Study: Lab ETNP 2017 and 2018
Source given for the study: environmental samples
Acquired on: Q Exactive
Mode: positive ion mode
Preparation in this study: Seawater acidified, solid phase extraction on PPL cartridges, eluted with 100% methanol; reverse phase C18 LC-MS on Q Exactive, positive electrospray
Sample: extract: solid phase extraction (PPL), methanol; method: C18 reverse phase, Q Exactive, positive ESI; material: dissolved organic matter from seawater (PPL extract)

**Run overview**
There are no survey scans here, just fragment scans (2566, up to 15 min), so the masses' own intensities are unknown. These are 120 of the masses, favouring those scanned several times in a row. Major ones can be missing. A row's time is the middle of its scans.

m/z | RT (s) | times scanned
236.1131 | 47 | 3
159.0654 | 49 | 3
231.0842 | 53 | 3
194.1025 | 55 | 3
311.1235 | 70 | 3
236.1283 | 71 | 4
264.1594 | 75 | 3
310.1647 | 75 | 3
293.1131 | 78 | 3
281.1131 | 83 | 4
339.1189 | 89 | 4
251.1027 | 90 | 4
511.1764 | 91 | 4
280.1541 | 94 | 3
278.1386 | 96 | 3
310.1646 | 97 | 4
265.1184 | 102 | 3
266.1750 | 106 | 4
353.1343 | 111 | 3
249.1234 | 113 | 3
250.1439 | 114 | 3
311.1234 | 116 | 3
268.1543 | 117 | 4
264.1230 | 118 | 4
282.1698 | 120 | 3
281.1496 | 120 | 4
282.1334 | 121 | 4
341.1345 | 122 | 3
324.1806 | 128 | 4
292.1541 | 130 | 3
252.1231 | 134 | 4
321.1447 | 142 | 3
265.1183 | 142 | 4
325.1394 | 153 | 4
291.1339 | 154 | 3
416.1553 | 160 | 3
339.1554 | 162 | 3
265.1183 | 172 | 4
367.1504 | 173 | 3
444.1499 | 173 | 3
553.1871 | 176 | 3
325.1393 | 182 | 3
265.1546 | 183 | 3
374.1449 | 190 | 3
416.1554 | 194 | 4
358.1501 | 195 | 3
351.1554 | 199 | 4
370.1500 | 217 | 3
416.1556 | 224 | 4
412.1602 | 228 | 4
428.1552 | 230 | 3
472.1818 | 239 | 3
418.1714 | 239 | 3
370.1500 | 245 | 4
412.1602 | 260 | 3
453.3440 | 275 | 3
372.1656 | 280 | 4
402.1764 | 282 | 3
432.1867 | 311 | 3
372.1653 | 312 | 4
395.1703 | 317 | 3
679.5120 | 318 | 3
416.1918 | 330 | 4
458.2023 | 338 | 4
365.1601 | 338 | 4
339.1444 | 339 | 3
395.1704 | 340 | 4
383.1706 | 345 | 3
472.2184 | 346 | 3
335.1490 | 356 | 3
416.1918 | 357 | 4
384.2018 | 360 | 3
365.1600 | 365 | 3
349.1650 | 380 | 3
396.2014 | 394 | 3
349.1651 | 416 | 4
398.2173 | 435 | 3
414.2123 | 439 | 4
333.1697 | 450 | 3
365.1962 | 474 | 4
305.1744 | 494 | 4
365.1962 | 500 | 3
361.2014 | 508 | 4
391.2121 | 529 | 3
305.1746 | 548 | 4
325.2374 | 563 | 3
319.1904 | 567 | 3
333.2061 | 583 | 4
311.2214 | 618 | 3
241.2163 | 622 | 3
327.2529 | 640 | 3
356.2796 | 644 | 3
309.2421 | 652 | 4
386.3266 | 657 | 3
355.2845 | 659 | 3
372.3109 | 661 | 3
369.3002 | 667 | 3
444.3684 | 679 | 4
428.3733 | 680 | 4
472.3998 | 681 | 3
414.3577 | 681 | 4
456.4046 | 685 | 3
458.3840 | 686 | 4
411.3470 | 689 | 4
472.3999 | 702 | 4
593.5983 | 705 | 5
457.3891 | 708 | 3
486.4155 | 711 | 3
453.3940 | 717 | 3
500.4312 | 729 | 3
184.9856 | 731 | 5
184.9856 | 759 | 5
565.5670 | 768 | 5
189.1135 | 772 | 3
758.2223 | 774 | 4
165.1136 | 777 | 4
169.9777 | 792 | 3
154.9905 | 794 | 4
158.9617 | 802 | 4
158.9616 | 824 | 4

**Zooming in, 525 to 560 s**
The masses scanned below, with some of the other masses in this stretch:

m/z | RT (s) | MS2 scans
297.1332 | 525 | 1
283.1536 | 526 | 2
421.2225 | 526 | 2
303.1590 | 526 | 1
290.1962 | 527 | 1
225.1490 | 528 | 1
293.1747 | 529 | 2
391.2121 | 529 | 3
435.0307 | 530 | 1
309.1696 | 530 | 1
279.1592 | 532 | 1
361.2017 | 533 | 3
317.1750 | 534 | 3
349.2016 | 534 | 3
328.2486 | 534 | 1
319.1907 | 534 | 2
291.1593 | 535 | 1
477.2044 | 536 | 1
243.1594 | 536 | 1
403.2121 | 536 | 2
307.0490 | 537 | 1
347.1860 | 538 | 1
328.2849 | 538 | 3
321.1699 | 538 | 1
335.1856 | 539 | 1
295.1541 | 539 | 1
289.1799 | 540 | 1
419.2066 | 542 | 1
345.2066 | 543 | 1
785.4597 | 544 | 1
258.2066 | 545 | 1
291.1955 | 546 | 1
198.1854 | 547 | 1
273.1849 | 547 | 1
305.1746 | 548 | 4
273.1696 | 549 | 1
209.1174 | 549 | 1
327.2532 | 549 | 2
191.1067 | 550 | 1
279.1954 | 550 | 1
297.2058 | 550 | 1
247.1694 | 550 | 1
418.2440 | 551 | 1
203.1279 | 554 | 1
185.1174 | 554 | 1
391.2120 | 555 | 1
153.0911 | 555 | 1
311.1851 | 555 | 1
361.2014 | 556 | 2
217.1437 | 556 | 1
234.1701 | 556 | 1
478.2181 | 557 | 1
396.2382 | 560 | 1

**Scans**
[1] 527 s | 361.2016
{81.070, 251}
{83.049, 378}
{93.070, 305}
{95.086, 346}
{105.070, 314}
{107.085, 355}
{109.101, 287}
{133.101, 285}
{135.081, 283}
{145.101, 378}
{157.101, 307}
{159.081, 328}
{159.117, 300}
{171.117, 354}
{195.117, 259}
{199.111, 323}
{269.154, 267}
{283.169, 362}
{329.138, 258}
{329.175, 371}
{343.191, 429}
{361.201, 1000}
Composition C21H29O5+; not identified further.
Annotated peaks:
361.201: C21H29O5+ precursor
343.191: C21H27O4+
329.175: C20H25O4+
283.169: C19H23O2+
269.154: C18H21O2+
199.111: C14H15O+
195.117: C15H15+
171.117: C13H15+
159.117: C12H15+
159.081: C11H11O+
157.101: C12H13+
135.081: C9H11O+
109.101: C8H13+
107.085: C8H11+
105.070: C8H9+
95.086: C7H11+
93.070: C7H9+
83.049: C5H7O+
81.070: C6H9+

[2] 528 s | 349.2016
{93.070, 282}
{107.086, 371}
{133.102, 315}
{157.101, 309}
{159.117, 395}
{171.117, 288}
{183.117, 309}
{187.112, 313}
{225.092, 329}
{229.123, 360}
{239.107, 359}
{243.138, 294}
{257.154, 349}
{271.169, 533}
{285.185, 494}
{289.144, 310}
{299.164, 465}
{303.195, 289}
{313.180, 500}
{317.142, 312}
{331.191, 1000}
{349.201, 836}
Composition C20H29O5+; not identified further.
Annotated peaks:
349.201: C20H29O5+ precursor
331.191: C20H27O4+
313.180: C20H25O3+
303.195: C19H27O3+
299.164: C19H23O3+
289.144: C17H21O4+
285.185: C19H25O2+
271.169: C18H23O2+
257.154: C17H21O2+
243.138: C16H19O2+
229.123: C15H17O2+
187.112: C13H15O+
183.117: C14H15+
171.117: C13H15+
159.117: C12H15+
157.101: C12H13+
107.086: C8H11+
93.070: C7H9+

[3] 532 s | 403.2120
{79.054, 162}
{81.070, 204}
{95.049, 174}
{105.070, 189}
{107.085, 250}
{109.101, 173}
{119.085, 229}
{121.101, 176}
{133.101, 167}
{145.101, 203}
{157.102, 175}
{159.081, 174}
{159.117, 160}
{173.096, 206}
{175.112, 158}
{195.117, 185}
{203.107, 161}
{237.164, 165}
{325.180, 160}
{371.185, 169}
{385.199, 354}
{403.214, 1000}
Composition C23H31O6+; not identified further.
Annotated peaks:
403.214: C23H31O6+ precursor
371.185: C22H27O5+
325.180: C21H25O3+
237.164: C18H21+
203.107: C13H15O2+
195.117: C15H15+
175.112: C12H15O+
173.096: C12H13O+
159.117: C12H15+
159.081: C11H11O+
157.102: C12H13+
121.101: C9H13+
119.085: C9H11+
109.101: C8H13+
107.085: C8H11+
105.070: C8H9+
95.049: C6H7O+
81.070: C6H9+
79.054: C6H7+

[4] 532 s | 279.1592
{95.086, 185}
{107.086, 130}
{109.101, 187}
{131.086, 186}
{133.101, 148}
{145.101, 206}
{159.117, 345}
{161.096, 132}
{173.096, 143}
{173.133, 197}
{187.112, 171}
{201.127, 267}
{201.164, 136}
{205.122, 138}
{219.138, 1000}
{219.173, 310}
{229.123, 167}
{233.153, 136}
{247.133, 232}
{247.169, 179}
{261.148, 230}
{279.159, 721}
Ion C16H23O4+, likely [M+H]+ of C16H22O4; structure open.
Annotated peaks:
279.159: C16H23O4+ precursor
261.148: C16H21O3+
247.133: C15H19O3+
233.153: C15H21O2+
229.123: C15H17O2+
219.138: C14H19O2+
205.122: C13H17O2+
201.164: C15H21+
201.127: C14H17O+
187.112: C13H15O+
173.133: C13H17+
173.096: C12H13O+
161.096: C11H13O+
159.117: C12H15+
131.086: C10H11+
109.101: C8H13+
107.086: C8H11+
95.086: C7H11+

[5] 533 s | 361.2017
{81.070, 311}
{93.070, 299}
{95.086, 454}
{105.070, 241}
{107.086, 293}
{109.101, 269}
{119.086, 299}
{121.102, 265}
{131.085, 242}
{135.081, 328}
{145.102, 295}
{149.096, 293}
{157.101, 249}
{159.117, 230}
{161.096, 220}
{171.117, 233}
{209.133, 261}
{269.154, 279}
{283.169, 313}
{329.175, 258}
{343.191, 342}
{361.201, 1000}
Composition C21H29O5+; not identified further.
Annotated peaks:
361.201: C21H29O5+ precursor
343.191: C21H27O4+
329.175: C20H25O4+
283.169: C19H23O2+
269.154: C18H21O2+
209.133: C16H17+
171.117: C13H15+
161.096: C11H13O+
159.117: C12H15+
157.101: C12H13+
149.096: C10H13O+
135.081: C9H11O+
131.085: C10H11+
121.102: C9H13+
119.086: C9H11+
109.101: C8H13+
107.086: C8H11+
105.070: C8H9+
95.086: C7H11+
93.070: C7H9+
81.070: C6H9+

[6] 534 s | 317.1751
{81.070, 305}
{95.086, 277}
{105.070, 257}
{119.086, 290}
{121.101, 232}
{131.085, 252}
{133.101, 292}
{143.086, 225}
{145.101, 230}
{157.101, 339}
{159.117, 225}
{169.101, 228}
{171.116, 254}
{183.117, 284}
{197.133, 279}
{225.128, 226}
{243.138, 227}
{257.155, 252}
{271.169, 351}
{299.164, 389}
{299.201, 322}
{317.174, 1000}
Composition C19H25O4+; not identified further.
Annotated peaks:
317.174: C19H25O4+ precursor
299.164: C19H23O3+
271.169: C18H23O2+
257.155: C17H21O2+
243.138: C16H19O2+
225.128: C16H17O+
197.133: C15H17+
183.117: C14H15+
171.116: C13H15+
169.101: C13H13+
159.117: C12H15+
157.101: C12H13+
143.086: C11H11+
131.085: C10H11+
121.101: C9H13+
119.086: C9H11+
105.070: C8H9+
95.086: C7H11+
81.070: C6H9+

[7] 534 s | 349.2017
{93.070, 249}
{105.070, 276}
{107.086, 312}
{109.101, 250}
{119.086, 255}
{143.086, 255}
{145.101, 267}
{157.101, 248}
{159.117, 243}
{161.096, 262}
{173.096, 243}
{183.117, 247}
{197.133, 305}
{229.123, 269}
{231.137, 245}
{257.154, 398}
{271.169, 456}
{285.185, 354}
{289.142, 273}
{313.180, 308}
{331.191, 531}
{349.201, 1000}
Composition C20H29O5+; not identified further.
Annotated peaks:
349.201: C20H29O5+ precursor
331.191: C20H27O4+
313.180: C20H25O3+
289.142: C17H21O4+
285.185: C19H25O2+
271.169: C18H23O2+
257.154: C17H21O2+
231.137: C15H19O2+
229.123: C15H17O2+
197.133: C15H17+
183.117: C14H15+
173.096: C12H13O+
161.096: C11H13O+
159.117: C12H15+
157.101: C12H13+
143.086: C11H11+
119.086: C9H11+
109.101: C8H13+
107.086: C8H11+
105.070: C8H9+
93.070: C7H9+

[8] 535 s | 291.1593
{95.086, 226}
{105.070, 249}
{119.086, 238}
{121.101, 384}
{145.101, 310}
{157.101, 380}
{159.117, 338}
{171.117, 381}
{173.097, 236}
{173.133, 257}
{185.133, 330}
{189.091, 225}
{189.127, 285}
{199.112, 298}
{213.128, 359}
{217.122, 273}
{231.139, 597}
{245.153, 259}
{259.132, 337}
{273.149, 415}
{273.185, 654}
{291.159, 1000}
Composition C17H23O4+; not identified further.
Annotated peaks:
291.159: C17H23O4+ precursor
273.149: C17H21O3+
259.132: C16H19O3+
245.153: C16H21O2+
231.139: C15H19O2+
217.122: C14H17O2+
213.128: C15H17O+
199.112: C14H15O+
189.127: C13H17O+
189.091: C12H13O2+
185.133: C14H17+
173.133: C13H17+
173.097: C12H13O+
171.117: C13H15+
159.117: C12H15+
157.101: C12H13+
121.101: C9H13+
119.086: C9H11+
105.070: C8H9+
95.086: C7H11+

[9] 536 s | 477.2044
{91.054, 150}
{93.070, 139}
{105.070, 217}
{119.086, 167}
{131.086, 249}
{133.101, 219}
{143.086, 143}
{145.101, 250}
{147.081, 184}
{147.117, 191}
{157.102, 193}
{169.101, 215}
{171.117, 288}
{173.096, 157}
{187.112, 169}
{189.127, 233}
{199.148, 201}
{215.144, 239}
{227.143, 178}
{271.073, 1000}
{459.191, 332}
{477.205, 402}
Ranked ion formulas (unconfirmed): C25H34O7P+, score 0.75. The first would be C25H33O7P as [M+H]+. If C25H34O7P+: fragments: 459.191 C25H32O6P+, 271.073 C12H16O5P+, 227.143 C16H19O+, 215.144 C15H19O+, 199.148 C15H19+, 189.127 C13H17O+, 187.112 C13H15O+, 173.096 C12H13O+, 171.117 C13H15+, 169.101 C13H13+, 157.102 C12H13+, 147.117 C11H15+, 147.081 C10H11O+, 143.086 C11H11+, 131.086 C10H11+, 119.086 C9H11+, 105.070 C8H9+, 93.070 C7H9+, 91.054 C7H7+. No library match.

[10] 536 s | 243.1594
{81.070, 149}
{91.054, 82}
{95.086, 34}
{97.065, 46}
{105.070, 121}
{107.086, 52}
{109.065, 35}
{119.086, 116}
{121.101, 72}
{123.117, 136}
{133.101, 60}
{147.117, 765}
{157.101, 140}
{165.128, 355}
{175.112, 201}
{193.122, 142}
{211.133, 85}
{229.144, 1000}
A weak lead: FA 12:2;O2 methyl ester, C13H22O4, [M+H]+.
Annotated peaks:
229.144: C12H21O4+
211.133: C12H19O3+
193.122: C12H17O2+
175.112: C12H15O+
165.128: C11H17O+
157.101: C12H13+
147.117: C11H15+
123.117: C9H15+
121.101: C9H13+
119.086: C9H11+
107.086: C8H11+
105.070: C8H9+
97.065: C6H9O+
91.054: C7H7+
81.070: C6H9+

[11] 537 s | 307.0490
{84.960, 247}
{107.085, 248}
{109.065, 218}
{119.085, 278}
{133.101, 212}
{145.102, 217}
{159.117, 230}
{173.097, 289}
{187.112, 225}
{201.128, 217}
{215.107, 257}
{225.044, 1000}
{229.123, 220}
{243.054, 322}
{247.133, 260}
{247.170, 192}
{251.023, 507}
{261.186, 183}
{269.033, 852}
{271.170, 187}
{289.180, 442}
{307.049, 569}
Likely metal adduct ion. A better scan would help confirm this.

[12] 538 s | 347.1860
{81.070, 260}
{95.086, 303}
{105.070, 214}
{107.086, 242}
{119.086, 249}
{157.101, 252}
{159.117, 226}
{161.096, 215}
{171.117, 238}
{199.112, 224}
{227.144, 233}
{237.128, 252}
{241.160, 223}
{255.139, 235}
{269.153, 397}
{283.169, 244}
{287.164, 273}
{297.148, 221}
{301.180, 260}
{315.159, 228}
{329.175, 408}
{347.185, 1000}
Composition C20H27O5+; not identified further.
Annotated peaks:
347.185: C20H27O5+ precursor
329.175: C20H25O4+
315.159: C19H23O4+
301.180: C19H25O3+
297.148: C19H21O3+
287.164: C18H23O3+
283.169: C19H23O2+
269.153: C18H21O2+
255.139: C17H19O2+
237.128: C17H17O+
227.144: C16H19O+
199.112: C14H15O+
171.117: C13H15+
161.096: C11H13O+
159.117: C12H15+
157.101: C12H13+
119.086: C9H11+
107.086: C8H11+
105.070: C8H9+
95.086: C7H11+
81.070: C6H9+

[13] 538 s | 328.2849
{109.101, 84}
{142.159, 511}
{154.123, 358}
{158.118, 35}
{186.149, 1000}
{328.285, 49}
Ion formula probably C19H38NO3+.
Annotated peaks:
328.285: C19H38NO3+ precursor
186.149: C10H20NO2+
154.123: C9H16NO+
142.159: C9H20N+
109.101: C8H13+

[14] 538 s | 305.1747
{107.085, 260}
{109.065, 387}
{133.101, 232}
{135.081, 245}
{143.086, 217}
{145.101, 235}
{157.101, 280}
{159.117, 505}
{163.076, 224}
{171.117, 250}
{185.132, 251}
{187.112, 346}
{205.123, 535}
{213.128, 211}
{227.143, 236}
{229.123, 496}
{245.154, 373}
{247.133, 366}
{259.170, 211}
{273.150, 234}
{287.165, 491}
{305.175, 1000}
Composition C18H25O4+; not identified further.
Annotated peaks:
305.175: C18H25O4+ precursor
287.165: C18H23O3+
259.170: C17H23O2+
247.133: C15H19O3+
245.154: C16H21O2+
229.123: C15H17O2+
227.143: C16H19O+
213.128: C15H17O+
205.123: C13H17O2+
187.112: C13H15O+
185.132: C14H17+
171.117: C13H15+
163.076: C10H11O2+
159.117: C12H15+
157.101: C12H13+
143.086: C11H11+
135.081: C9H11O+
109.065: C7H9O+
107.085: C8H11+

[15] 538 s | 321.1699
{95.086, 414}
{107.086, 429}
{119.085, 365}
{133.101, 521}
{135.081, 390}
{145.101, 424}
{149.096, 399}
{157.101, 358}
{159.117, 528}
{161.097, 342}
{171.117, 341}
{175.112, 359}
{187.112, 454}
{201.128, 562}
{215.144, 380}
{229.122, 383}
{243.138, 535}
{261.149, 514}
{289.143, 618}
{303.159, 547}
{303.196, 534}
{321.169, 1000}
Ion C18H25O5+, likely [M+H]+ of C18H24O5; structure open.
Annotated peaks:
321.169: C18H25O5+ precursor
303.159: C18H23O4+
289.143: C17H21O4+
261.149: C16H21O3+
243.138: C16H19O2+
229.122: C15H17O2+
215.144: C15H19O+
201.128: C14H17O+
187.112: C13H15O+
175.112: C12H15O+
171.117: C13H15+
161.097: C11H13O+
159.117: C12H15+
157.101: C12H13+
149.096: C10H13O+
135.081: C9H11O+
119.085: C9H11+
107.086: C8H11+
95.086: C7H11+

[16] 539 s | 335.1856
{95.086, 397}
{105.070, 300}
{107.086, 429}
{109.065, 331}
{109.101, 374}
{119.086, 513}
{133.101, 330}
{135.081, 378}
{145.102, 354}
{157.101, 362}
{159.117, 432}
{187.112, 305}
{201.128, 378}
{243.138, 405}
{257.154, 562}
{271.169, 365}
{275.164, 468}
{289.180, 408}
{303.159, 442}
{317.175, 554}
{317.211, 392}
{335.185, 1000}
Composition C19H27O5+; not identified further.
Annotated peaks:
335.185: C19H27O5+ precursor
317.175: C19H25O4+
303.159: C18H23O4+
289.180: C18H25O3+
275.164: C17H23O3+
271.169: C18H23O2+
257.154: C17H21O2+
243.138: C16H19O2+
201.128: C14H17O+
187.112: C13H15O+
159.117: C12H15+
157.101: C12H13+
135.081: C9H11O+
119.086: C9H11+
109.101: C8H13+
109.065: C7H9O+
107.086: C8H11+
105.070: C8H9+
95.086: C7H11+

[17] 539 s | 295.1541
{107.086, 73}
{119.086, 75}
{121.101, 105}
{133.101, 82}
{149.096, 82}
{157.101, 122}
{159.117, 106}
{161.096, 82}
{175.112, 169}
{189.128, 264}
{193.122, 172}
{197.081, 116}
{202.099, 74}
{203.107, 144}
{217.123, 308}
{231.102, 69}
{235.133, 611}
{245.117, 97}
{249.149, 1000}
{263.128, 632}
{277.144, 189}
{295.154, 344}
Ion C16H23O5+, likely [M+H]+ of C16H22O5; structure open.
Annotated peaks:
295.154: C16H23O5+ precursor
277.144: C16H21O4+
263.128: C15H19O4+
249.149: C15H21O3+
245.117: C15H17O3+
235.133: C14H19O3+
231.102: C14H15O3+
217.123: C14H17O2+
203.107: C13H15O2+
197.081: C10H13O4+
193.122: C12H17O2+
189.128: C13H17O+
175.112: C12H15O+
161.096: C11H13O+
159.117: C12H15+
157.101: C12H13+
149.096: C10H13O+
121.101: C9H13+
119.086: C9H11+
107.086: C8H11+

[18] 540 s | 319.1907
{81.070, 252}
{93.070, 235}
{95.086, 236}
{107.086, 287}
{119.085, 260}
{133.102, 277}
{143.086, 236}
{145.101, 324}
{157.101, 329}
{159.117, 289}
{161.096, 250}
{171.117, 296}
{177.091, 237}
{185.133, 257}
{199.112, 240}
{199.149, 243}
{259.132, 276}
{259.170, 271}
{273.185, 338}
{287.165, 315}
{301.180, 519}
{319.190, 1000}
Composition C19H27O4+; not identified further.
Annotated peaks:
319.190: C19H27O4+ precursor
301.180: C19H25O3+
287.165: C18H23O3+
273.185: C18H25O2+
259.170: C17H23O2+
259.132: C16H19O3+
199.149: C15H19+
199.112: C14H15O+
185.133: C14H17+
177.091: C11H13O2+
171.117: C13H15+
161.096: C11H13O+
159.117: C12H15+
157.101: C12H13+
143.086: C11H11+
119.085: C9H11+
107.086: C8H11+
95.086: C7H11+
93.070: C7H9+
81.070: C6H9+

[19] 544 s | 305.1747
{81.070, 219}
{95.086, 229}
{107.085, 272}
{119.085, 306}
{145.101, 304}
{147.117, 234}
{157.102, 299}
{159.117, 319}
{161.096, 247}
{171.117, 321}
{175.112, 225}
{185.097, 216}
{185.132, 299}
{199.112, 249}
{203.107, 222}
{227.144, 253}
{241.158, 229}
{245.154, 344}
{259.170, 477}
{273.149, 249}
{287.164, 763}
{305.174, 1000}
Composition C18H25O4+; not identified further.
Annotated peaks:
305.174: C18H25O4+ precursor
287.164: C18H23O3+
273.149: C17H21O3+
259.170: C17H23O2+
245.154: C16H21O2+
241.158: C17H21O+
227.144: C16H19O+
203.107: C13H15O2+
199.112: C14H15O+
185.132: C14H17+
185.097: C13H13O+
175.112: C12H15O+
171.117: C13H15+
161.096: C11H13O+
159.117: C12H15+
157.102: C12H13+
147.117: C11H15+
119.085: C9H11+
107.085: C8H11+
95.086: C7H11+
81.070: C6H9+

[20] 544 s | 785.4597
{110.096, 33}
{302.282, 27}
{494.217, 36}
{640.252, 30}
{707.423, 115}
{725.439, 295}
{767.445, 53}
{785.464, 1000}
Precursor loses C2H4O2 to 725.439. By mass alone: 110.096 C7H12N+. No confident formula. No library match.

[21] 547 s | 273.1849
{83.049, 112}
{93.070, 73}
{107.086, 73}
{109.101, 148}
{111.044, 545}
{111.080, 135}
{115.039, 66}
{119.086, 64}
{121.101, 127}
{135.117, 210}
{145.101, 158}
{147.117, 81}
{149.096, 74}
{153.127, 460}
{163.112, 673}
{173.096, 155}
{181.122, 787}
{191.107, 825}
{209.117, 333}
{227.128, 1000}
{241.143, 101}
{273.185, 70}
Composition C18H25O2+; not identified further.
Annotated peaks:
273.185: C18H25O2+ precursor
191.107: C12H15O2+
181.122: C11H17O2+
173.096: C12H13O+
163.112: C11H15O+
153.127: C10H17O+
149.096: C10H13O+
147.117: C11H15+
135.117: C10H15+
121.101: C9H13+
119.086: C9H11+
111.080: C7H11O+
111.044: C6H7O2+
109.101: C8H13+
107.086: C8H11+
93.070: C7H9+
83.049: C5H7O+

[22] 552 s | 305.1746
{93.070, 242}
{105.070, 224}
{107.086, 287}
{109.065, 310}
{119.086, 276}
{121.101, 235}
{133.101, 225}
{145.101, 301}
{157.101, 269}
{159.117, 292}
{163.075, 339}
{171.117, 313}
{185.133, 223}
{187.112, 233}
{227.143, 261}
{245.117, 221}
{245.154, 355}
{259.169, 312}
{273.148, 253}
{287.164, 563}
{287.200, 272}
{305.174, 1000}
Composition C18H25O4+; not identified further.
Annotated peaks:
305.174: C18H25O4+ precursor
287.164: C18H23O3+
273.148: C17H21O3+
259.169: C17H23O2+
245.154: C16H21O2+
245.117: C15H17O3+
227.143: C16H19O+
187.112: C13H15O+
185.133: C14H17+
171.117: C13H15+
163.075: C10H11O2+
159.117: C12H15+
157.101: C12H13+
121.101: C9H13+
119.086: C9H11+
109.065: C7H9O+
107.086: C8H11+
105.070: C8H9+
93.070: C7H9+

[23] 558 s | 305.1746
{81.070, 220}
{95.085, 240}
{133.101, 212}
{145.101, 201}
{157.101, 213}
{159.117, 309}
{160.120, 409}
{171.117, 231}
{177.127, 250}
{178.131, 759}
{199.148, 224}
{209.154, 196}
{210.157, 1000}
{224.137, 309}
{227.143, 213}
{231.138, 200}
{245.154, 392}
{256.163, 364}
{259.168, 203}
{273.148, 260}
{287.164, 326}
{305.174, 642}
Composition C18H25O4+; not identified further. A better scan would help confirm this.
Annotated peaks:
305.174: C18H25O4+ precursor
287.164: C18H23O3+
273.148: C17H21O3+
259.168: C17H23O2+
245.154: C16H21O2+
231.138: C15H19O2+
227.143: C16H19O+
209.154: C13H21O2+
199.148: C15H19+
177.127: C12H17O+
171.117: C13H15+
159.117: C12H15+
157.101: C12H13+
95.085: C7H11+
81.070: C6H9+

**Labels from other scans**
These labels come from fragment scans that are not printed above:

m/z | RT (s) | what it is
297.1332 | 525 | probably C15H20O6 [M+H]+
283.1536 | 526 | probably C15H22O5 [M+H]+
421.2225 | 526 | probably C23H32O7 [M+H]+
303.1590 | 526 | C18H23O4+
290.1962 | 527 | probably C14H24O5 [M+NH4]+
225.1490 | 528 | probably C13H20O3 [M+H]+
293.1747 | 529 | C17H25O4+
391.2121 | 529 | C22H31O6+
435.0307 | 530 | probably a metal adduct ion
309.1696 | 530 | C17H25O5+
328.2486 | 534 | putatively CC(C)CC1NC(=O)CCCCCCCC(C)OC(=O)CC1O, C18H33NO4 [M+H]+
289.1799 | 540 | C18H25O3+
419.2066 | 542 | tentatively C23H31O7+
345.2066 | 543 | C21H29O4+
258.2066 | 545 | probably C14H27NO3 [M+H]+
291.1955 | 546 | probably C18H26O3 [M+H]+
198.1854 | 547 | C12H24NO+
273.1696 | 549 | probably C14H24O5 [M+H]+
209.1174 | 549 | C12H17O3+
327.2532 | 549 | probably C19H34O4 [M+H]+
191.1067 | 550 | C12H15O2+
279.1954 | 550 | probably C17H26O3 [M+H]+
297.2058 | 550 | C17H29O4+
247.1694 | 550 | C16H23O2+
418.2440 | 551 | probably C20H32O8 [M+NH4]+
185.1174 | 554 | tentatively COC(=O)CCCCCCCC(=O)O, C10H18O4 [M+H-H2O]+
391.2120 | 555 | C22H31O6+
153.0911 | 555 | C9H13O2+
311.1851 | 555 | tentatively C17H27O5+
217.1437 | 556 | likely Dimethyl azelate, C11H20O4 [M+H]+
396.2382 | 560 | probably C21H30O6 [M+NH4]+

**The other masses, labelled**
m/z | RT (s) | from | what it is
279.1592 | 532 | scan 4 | probably C16H22O4 [M+H]+
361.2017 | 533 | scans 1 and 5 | C21H29O5+
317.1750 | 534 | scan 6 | C19H25O4+
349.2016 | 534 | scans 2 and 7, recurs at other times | C20H29O5+ (perhaps background, or a peak's tail)
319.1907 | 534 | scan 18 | C19H27O4+
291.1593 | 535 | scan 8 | C17H23O4+
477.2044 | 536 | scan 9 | unlabelled
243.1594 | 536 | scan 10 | tentatively FA 12:2;O2 methyl ester, C13H22O4 [M+H]+
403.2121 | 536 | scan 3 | C23H31O6+
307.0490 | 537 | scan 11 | probably a metal adduct ion
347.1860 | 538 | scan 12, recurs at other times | C20H27O5+ (perhaps background, or a peak's tail)
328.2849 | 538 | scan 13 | tentatively C19H38NO3+
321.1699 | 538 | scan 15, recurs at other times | probably C18H24O5 [M+H]+ (perhaps background, or a peak's tail)
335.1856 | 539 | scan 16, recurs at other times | C19H27O5+ (perhaps background, or a peak's tail)
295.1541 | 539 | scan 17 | probably C16H22O5 [M+H]+
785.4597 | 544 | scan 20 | unlabelled
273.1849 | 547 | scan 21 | C18H25O2+
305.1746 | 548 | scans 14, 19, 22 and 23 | C18H25O4+
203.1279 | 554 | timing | probably [M+H]+ of the molecule that gives 185.1174 (tentatively COC(=O)CCCCCCCC(=O)O)
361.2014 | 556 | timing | probably [M+H-H2O]+ of the molecule that gives 396.2382 (C21H30O6)
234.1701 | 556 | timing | probably [M+NH4]+ of the molecule that gives 217.1437 (likely Dimethyl azelate)
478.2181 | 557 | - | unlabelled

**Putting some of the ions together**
- At 554 s, 2 masses probably come from one molecule, tentatively COC(=O)CCCCCCCC(=O)O (C10H18O4): 185.1174 [M+H-H2O]+ and 203.1279 [M+H]+.
- At 556 s, 2 masses probably come from one molecule, likely Dimethyl azelate (C11H20O4): 217.1437 [M+H]+ and 234.1701 [M+NH4]+.
- At 560 s, 2 masses probably come from one molecule, C21H30O6: 396.2382 [M+NH4]+ and 361.2014 [M+H-H2O]+.